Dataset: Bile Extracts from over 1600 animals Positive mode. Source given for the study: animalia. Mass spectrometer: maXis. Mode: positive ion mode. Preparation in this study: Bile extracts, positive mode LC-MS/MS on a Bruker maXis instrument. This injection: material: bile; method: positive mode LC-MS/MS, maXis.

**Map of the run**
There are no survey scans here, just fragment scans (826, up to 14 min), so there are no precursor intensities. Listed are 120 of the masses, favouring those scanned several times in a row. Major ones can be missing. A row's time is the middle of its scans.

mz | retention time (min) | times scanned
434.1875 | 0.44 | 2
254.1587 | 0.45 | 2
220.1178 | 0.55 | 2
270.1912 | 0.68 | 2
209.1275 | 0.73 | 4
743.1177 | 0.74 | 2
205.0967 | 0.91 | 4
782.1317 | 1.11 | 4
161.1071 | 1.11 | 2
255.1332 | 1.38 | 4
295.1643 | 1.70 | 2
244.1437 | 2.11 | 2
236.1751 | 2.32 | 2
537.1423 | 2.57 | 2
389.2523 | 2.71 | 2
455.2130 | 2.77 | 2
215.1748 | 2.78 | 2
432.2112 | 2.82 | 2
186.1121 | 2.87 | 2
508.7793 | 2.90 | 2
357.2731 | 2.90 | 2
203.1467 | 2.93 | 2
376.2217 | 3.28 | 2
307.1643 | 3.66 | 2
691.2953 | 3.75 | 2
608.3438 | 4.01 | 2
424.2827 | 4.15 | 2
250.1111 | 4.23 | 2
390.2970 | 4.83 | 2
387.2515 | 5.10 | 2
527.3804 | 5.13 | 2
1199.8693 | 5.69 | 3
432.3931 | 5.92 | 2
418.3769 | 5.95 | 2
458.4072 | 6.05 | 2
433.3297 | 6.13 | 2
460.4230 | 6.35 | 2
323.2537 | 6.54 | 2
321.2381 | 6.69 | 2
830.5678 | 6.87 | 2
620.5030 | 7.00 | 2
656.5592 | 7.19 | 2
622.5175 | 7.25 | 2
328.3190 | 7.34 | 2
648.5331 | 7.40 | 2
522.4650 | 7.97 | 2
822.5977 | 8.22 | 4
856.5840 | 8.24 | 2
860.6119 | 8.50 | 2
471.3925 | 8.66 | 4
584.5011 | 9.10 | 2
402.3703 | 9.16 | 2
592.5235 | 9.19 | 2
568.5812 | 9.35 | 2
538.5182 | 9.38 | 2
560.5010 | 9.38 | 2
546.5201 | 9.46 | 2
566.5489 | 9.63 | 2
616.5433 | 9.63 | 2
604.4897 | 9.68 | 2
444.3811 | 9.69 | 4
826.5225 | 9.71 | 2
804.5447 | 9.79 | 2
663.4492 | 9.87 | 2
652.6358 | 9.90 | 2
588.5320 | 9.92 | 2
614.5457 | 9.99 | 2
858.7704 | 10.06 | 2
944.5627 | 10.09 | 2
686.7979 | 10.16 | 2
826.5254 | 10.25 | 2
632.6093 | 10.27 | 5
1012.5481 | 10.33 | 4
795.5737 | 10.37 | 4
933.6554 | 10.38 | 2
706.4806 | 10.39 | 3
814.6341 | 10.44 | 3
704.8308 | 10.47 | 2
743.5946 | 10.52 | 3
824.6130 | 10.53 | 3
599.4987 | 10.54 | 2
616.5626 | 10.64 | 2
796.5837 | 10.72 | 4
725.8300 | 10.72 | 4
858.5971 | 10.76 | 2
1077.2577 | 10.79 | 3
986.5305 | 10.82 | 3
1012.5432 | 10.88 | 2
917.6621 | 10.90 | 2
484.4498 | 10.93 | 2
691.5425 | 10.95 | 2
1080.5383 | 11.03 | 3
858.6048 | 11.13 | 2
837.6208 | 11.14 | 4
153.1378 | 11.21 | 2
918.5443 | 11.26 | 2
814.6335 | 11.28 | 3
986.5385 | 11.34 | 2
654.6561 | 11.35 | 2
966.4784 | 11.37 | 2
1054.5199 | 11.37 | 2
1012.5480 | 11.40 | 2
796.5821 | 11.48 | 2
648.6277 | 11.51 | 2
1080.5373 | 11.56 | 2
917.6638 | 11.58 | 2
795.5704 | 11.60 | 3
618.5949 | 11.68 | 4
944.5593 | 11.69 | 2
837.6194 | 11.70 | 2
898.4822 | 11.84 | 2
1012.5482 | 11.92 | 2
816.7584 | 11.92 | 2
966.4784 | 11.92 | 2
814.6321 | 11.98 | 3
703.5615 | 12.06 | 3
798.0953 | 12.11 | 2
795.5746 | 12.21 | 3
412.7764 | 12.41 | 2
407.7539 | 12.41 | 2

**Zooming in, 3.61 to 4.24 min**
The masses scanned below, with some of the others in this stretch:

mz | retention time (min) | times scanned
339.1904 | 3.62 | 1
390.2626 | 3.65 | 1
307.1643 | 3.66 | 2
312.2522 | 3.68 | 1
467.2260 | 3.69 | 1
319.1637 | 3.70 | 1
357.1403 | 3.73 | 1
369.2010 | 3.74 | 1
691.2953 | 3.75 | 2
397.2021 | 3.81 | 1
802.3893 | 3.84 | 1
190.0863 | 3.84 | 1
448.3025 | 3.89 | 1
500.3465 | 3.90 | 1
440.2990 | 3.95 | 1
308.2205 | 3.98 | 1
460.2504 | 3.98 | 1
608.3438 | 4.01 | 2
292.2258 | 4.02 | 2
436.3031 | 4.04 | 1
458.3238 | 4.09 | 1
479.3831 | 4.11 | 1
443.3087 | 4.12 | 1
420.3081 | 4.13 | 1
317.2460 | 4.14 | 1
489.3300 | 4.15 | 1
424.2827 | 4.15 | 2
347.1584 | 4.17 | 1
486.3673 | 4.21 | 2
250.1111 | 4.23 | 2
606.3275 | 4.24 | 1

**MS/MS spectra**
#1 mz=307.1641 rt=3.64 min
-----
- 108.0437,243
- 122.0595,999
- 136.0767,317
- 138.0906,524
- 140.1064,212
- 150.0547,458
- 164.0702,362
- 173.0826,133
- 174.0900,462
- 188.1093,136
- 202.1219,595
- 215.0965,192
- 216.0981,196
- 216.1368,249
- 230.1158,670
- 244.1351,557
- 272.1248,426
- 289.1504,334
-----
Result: The ion is C16H23N2O4+.
Peak formulas, by exact mass: 108.0437 C6H6NO+ | 122.0595 C7H8NO+ | 136.0767 C8H10NO+ | 138.0906 C8H12NO+ | 140.1064 C8H14NO+ | 150.0547 C8H8NO2+ | 164.0702 C9H10NO2+ | 174.0900 C11H12NO+ | 202.1219 C13H16NO+ | 216.1368 C14H18NO+ | 230.1158 C14H16NO2+ | 244.1351 C15H18NO2+

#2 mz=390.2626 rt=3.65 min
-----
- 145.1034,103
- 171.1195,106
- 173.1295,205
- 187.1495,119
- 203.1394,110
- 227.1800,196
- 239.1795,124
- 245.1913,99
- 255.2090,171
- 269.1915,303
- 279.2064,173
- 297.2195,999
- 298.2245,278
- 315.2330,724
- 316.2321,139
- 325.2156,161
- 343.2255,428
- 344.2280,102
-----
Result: Ion formula probably C23H36NO4+.
Peak formulas, by exact mass: 187.1495 C14H19+ | 227.1800 C17H23+ | 239.1795 C18H23+ | 245.1913 C17H25O+ | 255.2090 C19H27+ | 269.1915 C19H25O+ | 297.2195 C21H29O+ | 315.2330 C21H31O2+ | 325.2156 C22H29O2+ | 343.2255 C22H31O3+

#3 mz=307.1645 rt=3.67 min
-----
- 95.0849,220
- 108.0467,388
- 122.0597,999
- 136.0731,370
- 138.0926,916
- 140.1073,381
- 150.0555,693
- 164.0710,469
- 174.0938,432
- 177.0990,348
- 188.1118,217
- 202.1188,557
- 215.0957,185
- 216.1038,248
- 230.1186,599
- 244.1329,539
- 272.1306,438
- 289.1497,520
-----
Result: The ion is C16H23N2O4+.
Peak formulas, by exact mass: 95.0849 C7H11+ | 122.0597 C7H8NO+ | 138.0926 C8H12NO+ | 140.1073 C8H14NO+ | 150.0555 C8H8NO2+ | 164.0710 C9H10NO2+ | 230.1186 C14H16NO2+ | 244.1329 C15H18NO2+

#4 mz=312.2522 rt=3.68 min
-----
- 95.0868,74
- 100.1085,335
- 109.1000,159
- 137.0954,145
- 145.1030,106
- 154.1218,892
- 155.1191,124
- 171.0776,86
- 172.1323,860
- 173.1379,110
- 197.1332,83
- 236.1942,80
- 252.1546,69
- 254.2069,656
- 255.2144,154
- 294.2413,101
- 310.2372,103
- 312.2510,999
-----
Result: C18H34NO3+; most likely C18H33NO3 as [M+H]+. No structure assigned.
Peak formulas, by exact mass: 95.0868 C7H11+ | 109.1000 C8H13+ | 137.0954 C9H13O+ | 154.1218 C9H16NO+ | 172.1323 C9H18NO2+ | 294.2413 C18H32NO2+ | 312.2510 precursor

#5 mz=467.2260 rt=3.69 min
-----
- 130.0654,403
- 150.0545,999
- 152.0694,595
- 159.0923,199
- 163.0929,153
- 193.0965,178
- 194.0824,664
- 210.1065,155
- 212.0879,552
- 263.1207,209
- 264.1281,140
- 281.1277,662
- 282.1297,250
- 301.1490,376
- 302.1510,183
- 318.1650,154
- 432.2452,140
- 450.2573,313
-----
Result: By mass alone: 130.0654 C9H8N+. Commonly read as 130.0654 (indole methylene), though other structures fit. No formula scored well. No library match.

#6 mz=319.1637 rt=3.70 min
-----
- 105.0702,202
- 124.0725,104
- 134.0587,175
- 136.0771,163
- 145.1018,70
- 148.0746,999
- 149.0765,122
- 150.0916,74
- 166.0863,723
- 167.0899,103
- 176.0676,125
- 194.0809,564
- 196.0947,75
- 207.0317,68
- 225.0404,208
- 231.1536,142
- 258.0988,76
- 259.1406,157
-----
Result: C17H23N2O4+; most likely C17H22N2O4 as [M+H]+. No structure assigned.
Peak formulas, by exact mass: 105.0702 C8H9+ | 134.0587 C8H8NO+ | 145.1018 C11H13+ | 148.0746 C9H10NO+ | 150.0916 C9H12NO+ | 166.0863 C9H12NO2+ | 194.0809 C10H12NO3+ | 196.0947 C10H14NO3+

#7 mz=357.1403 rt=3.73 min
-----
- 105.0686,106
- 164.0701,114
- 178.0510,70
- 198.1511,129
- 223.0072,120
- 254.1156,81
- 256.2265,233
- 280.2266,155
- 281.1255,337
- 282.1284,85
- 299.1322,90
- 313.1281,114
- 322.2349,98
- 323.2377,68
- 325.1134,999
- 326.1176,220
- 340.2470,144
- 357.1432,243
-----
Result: Ion formula probably C19H21N2O5+. This scan alone may not settle the call. Some main peaks are unassigned, so the spectrum may be mixed.

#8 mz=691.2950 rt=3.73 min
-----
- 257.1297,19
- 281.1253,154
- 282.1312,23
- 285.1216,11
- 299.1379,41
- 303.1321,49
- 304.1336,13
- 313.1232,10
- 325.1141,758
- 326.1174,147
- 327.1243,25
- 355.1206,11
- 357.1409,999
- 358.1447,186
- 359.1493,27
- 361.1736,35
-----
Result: Ion formula probably C34H44N4NaO10+. This ion alone may not settle the call.

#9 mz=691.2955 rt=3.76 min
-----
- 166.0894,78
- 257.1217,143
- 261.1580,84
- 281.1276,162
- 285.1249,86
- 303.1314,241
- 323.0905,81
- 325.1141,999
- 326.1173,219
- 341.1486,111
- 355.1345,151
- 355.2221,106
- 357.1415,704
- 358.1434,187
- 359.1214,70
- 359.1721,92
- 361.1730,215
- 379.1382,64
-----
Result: Ion formula probably C34H44N4NaO10+. This ion alone may not settle the call.

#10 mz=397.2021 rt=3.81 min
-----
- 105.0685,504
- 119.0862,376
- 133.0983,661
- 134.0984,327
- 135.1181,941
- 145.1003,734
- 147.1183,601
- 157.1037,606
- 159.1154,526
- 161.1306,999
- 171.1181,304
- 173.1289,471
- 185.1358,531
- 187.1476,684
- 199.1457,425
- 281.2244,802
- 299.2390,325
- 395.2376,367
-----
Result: The ion is C21H33O5S+.

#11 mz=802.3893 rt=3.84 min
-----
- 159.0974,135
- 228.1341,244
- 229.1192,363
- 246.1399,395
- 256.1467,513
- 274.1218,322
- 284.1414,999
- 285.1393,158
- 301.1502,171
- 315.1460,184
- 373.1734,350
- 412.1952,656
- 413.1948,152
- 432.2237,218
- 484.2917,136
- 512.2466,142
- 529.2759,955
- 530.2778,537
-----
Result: C40H52N9O9+; most likely C40H51N9O9 as [M+H]+. No structure assigned. Likely class: Carboxylic acids and derivatives.
Chance of each structure for C40H51N9O9 [M+H]+: CC(C)C(NC(=O)C(CCC(N)=O)NC(=O)C(Cc1c[nH]c2ccccc12)NC(=O)C1CCCN1C(=O)C(Cc1c[nH]c2ccccc12)NC(=O)C(N)CO)C(=O)O (in silico) (18%) | something else (82%)
Peak formulas, by exact mass: 228.1341 C10H18N3O3+

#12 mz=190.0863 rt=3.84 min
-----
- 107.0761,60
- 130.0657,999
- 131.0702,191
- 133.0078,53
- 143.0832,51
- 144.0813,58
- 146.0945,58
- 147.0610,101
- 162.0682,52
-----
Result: C11H12NO2+; most likely C11H11NO2 as [M+H]+. No structure assigned.
Chance of each structure for C11H11NO2 [M+H]+: Indole-3-propionic acid, O=C(O)CCc1c[nH]c2ccccc12 (30%) | methyl 1-methylindole-4-carboxylate, COC(=O)c1cccc2c1ccn2C (3%) | something else (67%)
Peak formulas, by exact mass: 130.0657 C9H8N+ | 144.0813 C10H10N+

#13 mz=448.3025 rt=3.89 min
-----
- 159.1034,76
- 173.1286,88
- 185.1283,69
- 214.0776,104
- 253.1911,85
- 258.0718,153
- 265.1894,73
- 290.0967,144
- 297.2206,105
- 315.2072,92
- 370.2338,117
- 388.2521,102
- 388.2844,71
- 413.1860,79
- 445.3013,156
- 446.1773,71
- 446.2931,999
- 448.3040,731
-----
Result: The ion is C26H42NO5+. This scan alone may not settle the call.

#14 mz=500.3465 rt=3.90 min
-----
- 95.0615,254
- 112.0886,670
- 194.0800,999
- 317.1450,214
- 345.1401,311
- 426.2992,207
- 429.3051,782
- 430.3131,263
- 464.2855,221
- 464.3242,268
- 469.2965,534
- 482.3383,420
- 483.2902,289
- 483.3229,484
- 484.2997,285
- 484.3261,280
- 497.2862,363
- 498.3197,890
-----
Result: Precursor loses NH3 to 483.3229, H2O to 482.3383, 2 H2O to 464.3242. By mass alone: 95.0615 C5H7N2+. No formula scored well. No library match.

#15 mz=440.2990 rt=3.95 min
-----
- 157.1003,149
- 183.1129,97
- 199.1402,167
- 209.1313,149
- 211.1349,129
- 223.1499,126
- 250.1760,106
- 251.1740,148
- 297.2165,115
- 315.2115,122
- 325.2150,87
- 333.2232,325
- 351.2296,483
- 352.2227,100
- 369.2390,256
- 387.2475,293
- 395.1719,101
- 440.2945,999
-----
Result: No formula scored well. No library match.

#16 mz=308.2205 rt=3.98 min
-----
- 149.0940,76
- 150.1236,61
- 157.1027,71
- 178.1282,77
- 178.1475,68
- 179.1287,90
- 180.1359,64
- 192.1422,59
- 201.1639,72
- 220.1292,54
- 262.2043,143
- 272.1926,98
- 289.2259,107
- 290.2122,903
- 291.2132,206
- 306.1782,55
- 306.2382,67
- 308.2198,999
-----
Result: Ion formula probably C18H30NO3+.
Peak formulas, by exact mass: 201.1639 C15H21+ | 290.2122 C18H28NO2+ | 308.2198 precursor

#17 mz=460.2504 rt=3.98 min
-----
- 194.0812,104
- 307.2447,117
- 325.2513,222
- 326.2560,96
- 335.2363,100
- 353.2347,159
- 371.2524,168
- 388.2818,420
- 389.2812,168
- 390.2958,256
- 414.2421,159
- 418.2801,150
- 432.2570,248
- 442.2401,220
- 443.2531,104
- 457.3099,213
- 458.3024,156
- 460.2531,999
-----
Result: Precursor loses H2O to 442.2401, CO to 432.2570. No formula scored well. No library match.

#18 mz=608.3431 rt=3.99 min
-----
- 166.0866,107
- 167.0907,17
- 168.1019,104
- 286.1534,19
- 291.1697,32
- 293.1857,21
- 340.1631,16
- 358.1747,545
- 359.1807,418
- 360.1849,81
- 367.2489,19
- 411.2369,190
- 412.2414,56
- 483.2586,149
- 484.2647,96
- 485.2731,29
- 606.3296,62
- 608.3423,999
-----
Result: Ranked ion formulas (unconfirmed): C32H50NO10+ 0.12. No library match.

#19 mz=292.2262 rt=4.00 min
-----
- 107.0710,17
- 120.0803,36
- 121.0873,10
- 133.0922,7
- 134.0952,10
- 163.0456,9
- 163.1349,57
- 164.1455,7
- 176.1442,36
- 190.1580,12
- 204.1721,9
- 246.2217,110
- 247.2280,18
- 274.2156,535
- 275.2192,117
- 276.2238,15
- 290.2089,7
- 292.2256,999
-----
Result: C18H30NO2+; most likely C18H29NO2 as [M+H]+. No structure assigned.
Peak formulas, by exact mass: 120.0803 C8H10N+ | 176.1442 C12H18N+ | 246.2217 C17H28N+ | 274.2156 C18H28NO+ | 292.2256 precursor

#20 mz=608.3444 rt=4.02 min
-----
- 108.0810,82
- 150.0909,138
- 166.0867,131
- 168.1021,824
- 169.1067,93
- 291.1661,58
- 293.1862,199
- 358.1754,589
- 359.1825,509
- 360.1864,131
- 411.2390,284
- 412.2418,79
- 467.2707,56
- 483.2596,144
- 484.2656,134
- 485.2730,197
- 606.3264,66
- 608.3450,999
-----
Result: By mass alone: 108.0810 C7H10N+. No formula scored well. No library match.

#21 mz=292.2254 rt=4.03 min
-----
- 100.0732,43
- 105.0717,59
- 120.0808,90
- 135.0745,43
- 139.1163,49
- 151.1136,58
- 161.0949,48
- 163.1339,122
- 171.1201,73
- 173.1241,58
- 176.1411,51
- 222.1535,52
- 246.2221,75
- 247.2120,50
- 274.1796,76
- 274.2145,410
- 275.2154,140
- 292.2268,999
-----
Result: C18H30NO2+; most likely C18H29NO2 as [M+H]+. No structure assigned.

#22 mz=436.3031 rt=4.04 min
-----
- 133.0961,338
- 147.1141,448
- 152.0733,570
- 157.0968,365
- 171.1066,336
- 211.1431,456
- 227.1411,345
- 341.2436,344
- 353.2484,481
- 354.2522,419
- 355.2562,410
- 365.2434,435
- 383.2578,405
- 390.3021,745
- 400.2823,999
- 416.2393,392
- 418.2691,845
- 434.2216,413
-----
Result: Ion formula probably C25H42NO5+.
Peak formulas, by exact mass: 227.1411 C16H19O+ | 353.2484 C24H33O2+ | 365.2434 C25H33O2+ | 383.2578 C25H35O3+ | 390.3021 C24H40NO3+ | 400.2823 C25H38NO3+

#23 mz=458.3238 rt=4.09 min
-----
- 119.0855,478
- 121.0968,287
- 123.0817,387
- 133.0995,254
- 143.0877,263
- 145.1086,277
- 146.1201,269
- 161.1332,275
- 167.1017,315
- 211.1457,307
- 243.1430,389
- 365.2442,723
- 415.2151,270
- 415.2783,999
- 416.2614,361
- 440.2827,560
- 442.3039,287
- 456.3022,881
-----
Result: By mass alone: 161.1332 C12H17+, 123.0817 C8H11O+, 119.0855 C9H11+. No formula scored well. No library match.

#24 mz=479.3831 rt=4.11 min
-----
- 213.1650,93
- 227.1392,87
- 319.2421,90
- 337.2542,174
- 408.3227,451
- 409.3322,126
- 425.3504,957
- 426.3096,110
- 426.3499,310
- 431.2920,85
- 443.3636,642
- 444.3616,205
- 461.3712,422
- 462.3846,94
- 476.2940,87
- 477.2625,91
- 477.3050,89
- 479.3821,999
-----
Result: [M+H]+ of C28H50N2O4; probably Putrescine-CA, CC(CCC(=O)NCCCCN)C1CCC2C3C(O)CC4CC(O)CCC4(C)C3CC(O)C12C or a near isomer.
Chance of each structure for C28H50N2O4 [M+H]+: Putrescine-CA, CC(CCC(=O)NCCCCN)C1CCC2C3C(O)CC4CC(O)CCC4(C)C3CC(O)C12C (46%) | CC(CCC(=O)NCCCCN)C1CCC2C3C(O)C(O)C4CC(O)CCC4(C)C3CCC12C (in silico) (3%) | something else (51%)
Peak formulas, by exact mass: 213.1650 C16H21+ | 227.1392 C11H19N2O3+ | 409.3322 C25H45O4+ | 425.3504 C28H45N2O+ | 443.3636 C28H47N2O2+ | 461.3712 C28H49N2O3+ | 479.3821 precursor

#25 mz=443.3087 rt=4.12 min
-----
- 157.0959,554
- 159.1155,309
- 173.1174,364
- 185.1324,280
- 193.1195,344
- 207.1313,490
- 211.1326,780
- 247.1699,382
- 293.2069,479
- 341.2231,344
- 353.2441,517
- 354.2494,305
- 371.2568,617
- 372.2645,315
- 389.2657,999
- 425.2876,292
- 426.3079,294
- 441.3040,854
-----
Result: No formula scored well. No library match.

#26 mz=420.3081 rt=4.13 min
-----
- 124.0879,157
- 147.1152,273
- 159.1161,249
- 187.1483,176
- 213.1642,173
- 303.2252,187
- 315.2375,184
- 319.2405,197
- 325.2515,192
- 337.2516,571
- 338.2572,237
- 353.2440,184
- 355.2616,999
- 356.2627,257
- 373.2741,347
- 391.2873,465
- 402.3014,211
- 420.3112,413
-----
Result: Ion formula probably C25H42NO4+.
Peak formulas, by exact mass: 147.1152 C11H15+ | 159.1161 C12H15+ | 187.1483 C14H19+ | 213.1642 C16H21+ | 319.2405 C24H31+ | 325.2515 C23H33O+ | 337.2516 C24H33O+ | 353.2440 C24H33O2+ | 355.2616 C24H35O2+ | 373.2741 C24H37O3+ | 391.2873 C24H39O4+ | 402.3014 C25H40NO3+ | 420.3112 precursor

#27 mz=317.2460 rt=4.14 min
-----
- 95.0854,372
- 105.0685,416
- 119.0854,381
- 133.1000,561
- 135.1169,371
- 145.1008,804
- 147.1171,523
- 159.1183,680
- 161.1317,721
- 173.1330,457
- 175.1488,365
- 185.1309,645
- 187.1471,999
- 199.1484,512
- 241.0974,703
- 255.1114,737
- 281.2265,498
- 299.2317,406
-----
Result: C21H33O2+; most likely C21H32O2 as [M+H]+. No structure assigned.
Chance of each structure: CC(=O)C1=CCC2C3CCC4CC(O)CCC4(C)C3CCC12C as [M+H]+ (11%) | CC(=O)C1(O)CCC2C3CCC4CC(O)CCC4(C)C3CCC21C as [M+H-H2O]+ (5%) | 3alpha,12alpha-Dihydroxy-5beta-pregnan-20-one, CC(=O)C1CCC2C3CCC4CC(O)CCC4(C)C3CC(O)C12C as [M+H-H2O]+ (3%) | something else (81%)
Peak formulas, by exact mass: 95.0854 C7H11+ | 105.0685 C8H9+ | 119.0854 C9H11+ | 133.1000 C10H13+ | 135.1169 C10H15+ | 145.1008 C11H13+ | 147.1171 C11H15+ | 161.1317 C12H17+ | 173.1330 C13H17+ | 175.1488 C13H19+ | 185.1309 C14H17+ | 187.1471 C14H19+ | 199.1484 C15H19+ | 281.2265 C21H29+

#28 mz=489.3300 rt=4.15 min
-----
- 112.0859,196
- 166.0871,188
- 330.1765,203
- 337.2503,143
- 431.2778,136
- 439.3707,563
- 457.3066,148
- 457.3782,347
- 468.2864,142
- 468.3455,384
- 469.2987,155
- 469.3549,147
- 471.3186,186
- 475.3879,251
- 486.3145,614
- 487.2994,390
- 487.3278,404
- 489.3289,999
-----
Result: Precursor loses H2O to 471.3186, CH4O to 457.3066. No formula scored well. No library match.

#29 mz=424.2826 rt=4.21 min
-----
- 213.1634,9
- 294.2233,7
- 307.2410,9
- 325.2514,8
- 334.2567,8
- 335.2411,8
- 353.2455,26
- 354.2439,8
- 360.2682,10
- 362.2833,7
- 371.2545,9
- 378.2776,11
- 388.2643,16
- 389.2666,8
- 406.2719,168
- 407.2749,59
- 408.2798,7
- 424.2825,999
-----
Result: Ion formula probably C27H38NO3+.
Chance of each structure for C27H37NO3 [M+H]+: CC1c2ccc3c(c2C2(O)CC4CCC1N2C4)CC1C3CC(O)C2CC(O)CCC21C (10%) | something else (90%)
Peak formulas, by exact mass: 213.1634 C16H21+ | 307.2410 C23H31+ | 325.2514 C23H33O+ | 353.2455 C24H33O2+ | 354.2439 C23H32NO2+ | 360.2682 C26H34N+ | 371.2545 C24H35O3+ | 378.2776 C26H36NO+ | 388.2643 C27H34NO+ | 406.2719 C27H36NO2+ | 424.2825 precursor

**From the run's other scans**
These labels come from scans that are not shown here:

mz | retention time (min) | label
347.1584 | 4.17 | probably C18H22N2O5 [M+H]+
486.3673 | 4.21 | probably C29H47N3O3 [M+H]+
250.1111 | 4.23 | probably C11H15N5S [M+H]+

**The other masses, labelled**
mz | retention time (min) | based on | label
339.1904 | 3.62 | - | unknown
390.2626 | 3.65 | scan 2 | tentatively C23H36NO4+
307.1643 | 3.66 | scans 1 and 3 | C16H23N2O4+
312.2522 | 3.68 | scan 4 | probably C18H33NO3 [M+H]+
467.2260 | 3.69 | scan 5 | unknown
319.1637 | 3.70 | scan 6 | probably C17H22N2O4 [M+H]+
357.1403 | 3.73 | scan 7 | tentatively C19H21N2O5+ (the spectrum may be mixed)
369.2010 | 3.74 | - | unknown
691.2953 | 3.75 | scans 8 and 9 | tentatively C34H44N4NaO10+
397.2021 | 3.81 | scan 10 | probably C21H33O5S+
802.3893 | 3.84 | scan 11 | probably C40H51N9O9 [M+H]+
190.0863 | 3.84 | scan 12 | probably C11H11NO2 [M+H]+
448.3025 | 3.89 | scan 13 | probably C26H42NO5+
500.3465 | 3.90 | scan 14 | unknown
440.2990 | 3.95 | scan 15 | unknown
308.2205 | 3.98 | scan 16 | tentatively C18H30NO3+
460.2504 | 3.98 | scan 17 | unknown
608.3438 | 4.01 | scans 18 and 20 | unknown
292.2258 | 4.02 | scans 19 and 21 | probably C18H29NO2 [M+H]+
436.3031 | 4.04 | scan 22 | tentatively C25H42NO5+
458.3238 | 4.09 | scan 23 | unknown
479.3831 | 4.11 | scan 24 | likely Putrescine-CA or an isomer, C28H50N2O4 [M+H]+
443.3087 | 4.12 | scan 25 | unknown
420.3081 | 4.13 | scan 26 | tentatively C25H42NO4+
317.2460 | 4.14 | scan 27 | probably C21H32O2 [M+H]+
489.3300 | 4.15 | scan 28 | unknown
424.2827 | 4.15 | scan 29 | tentatively C27H38NO3+
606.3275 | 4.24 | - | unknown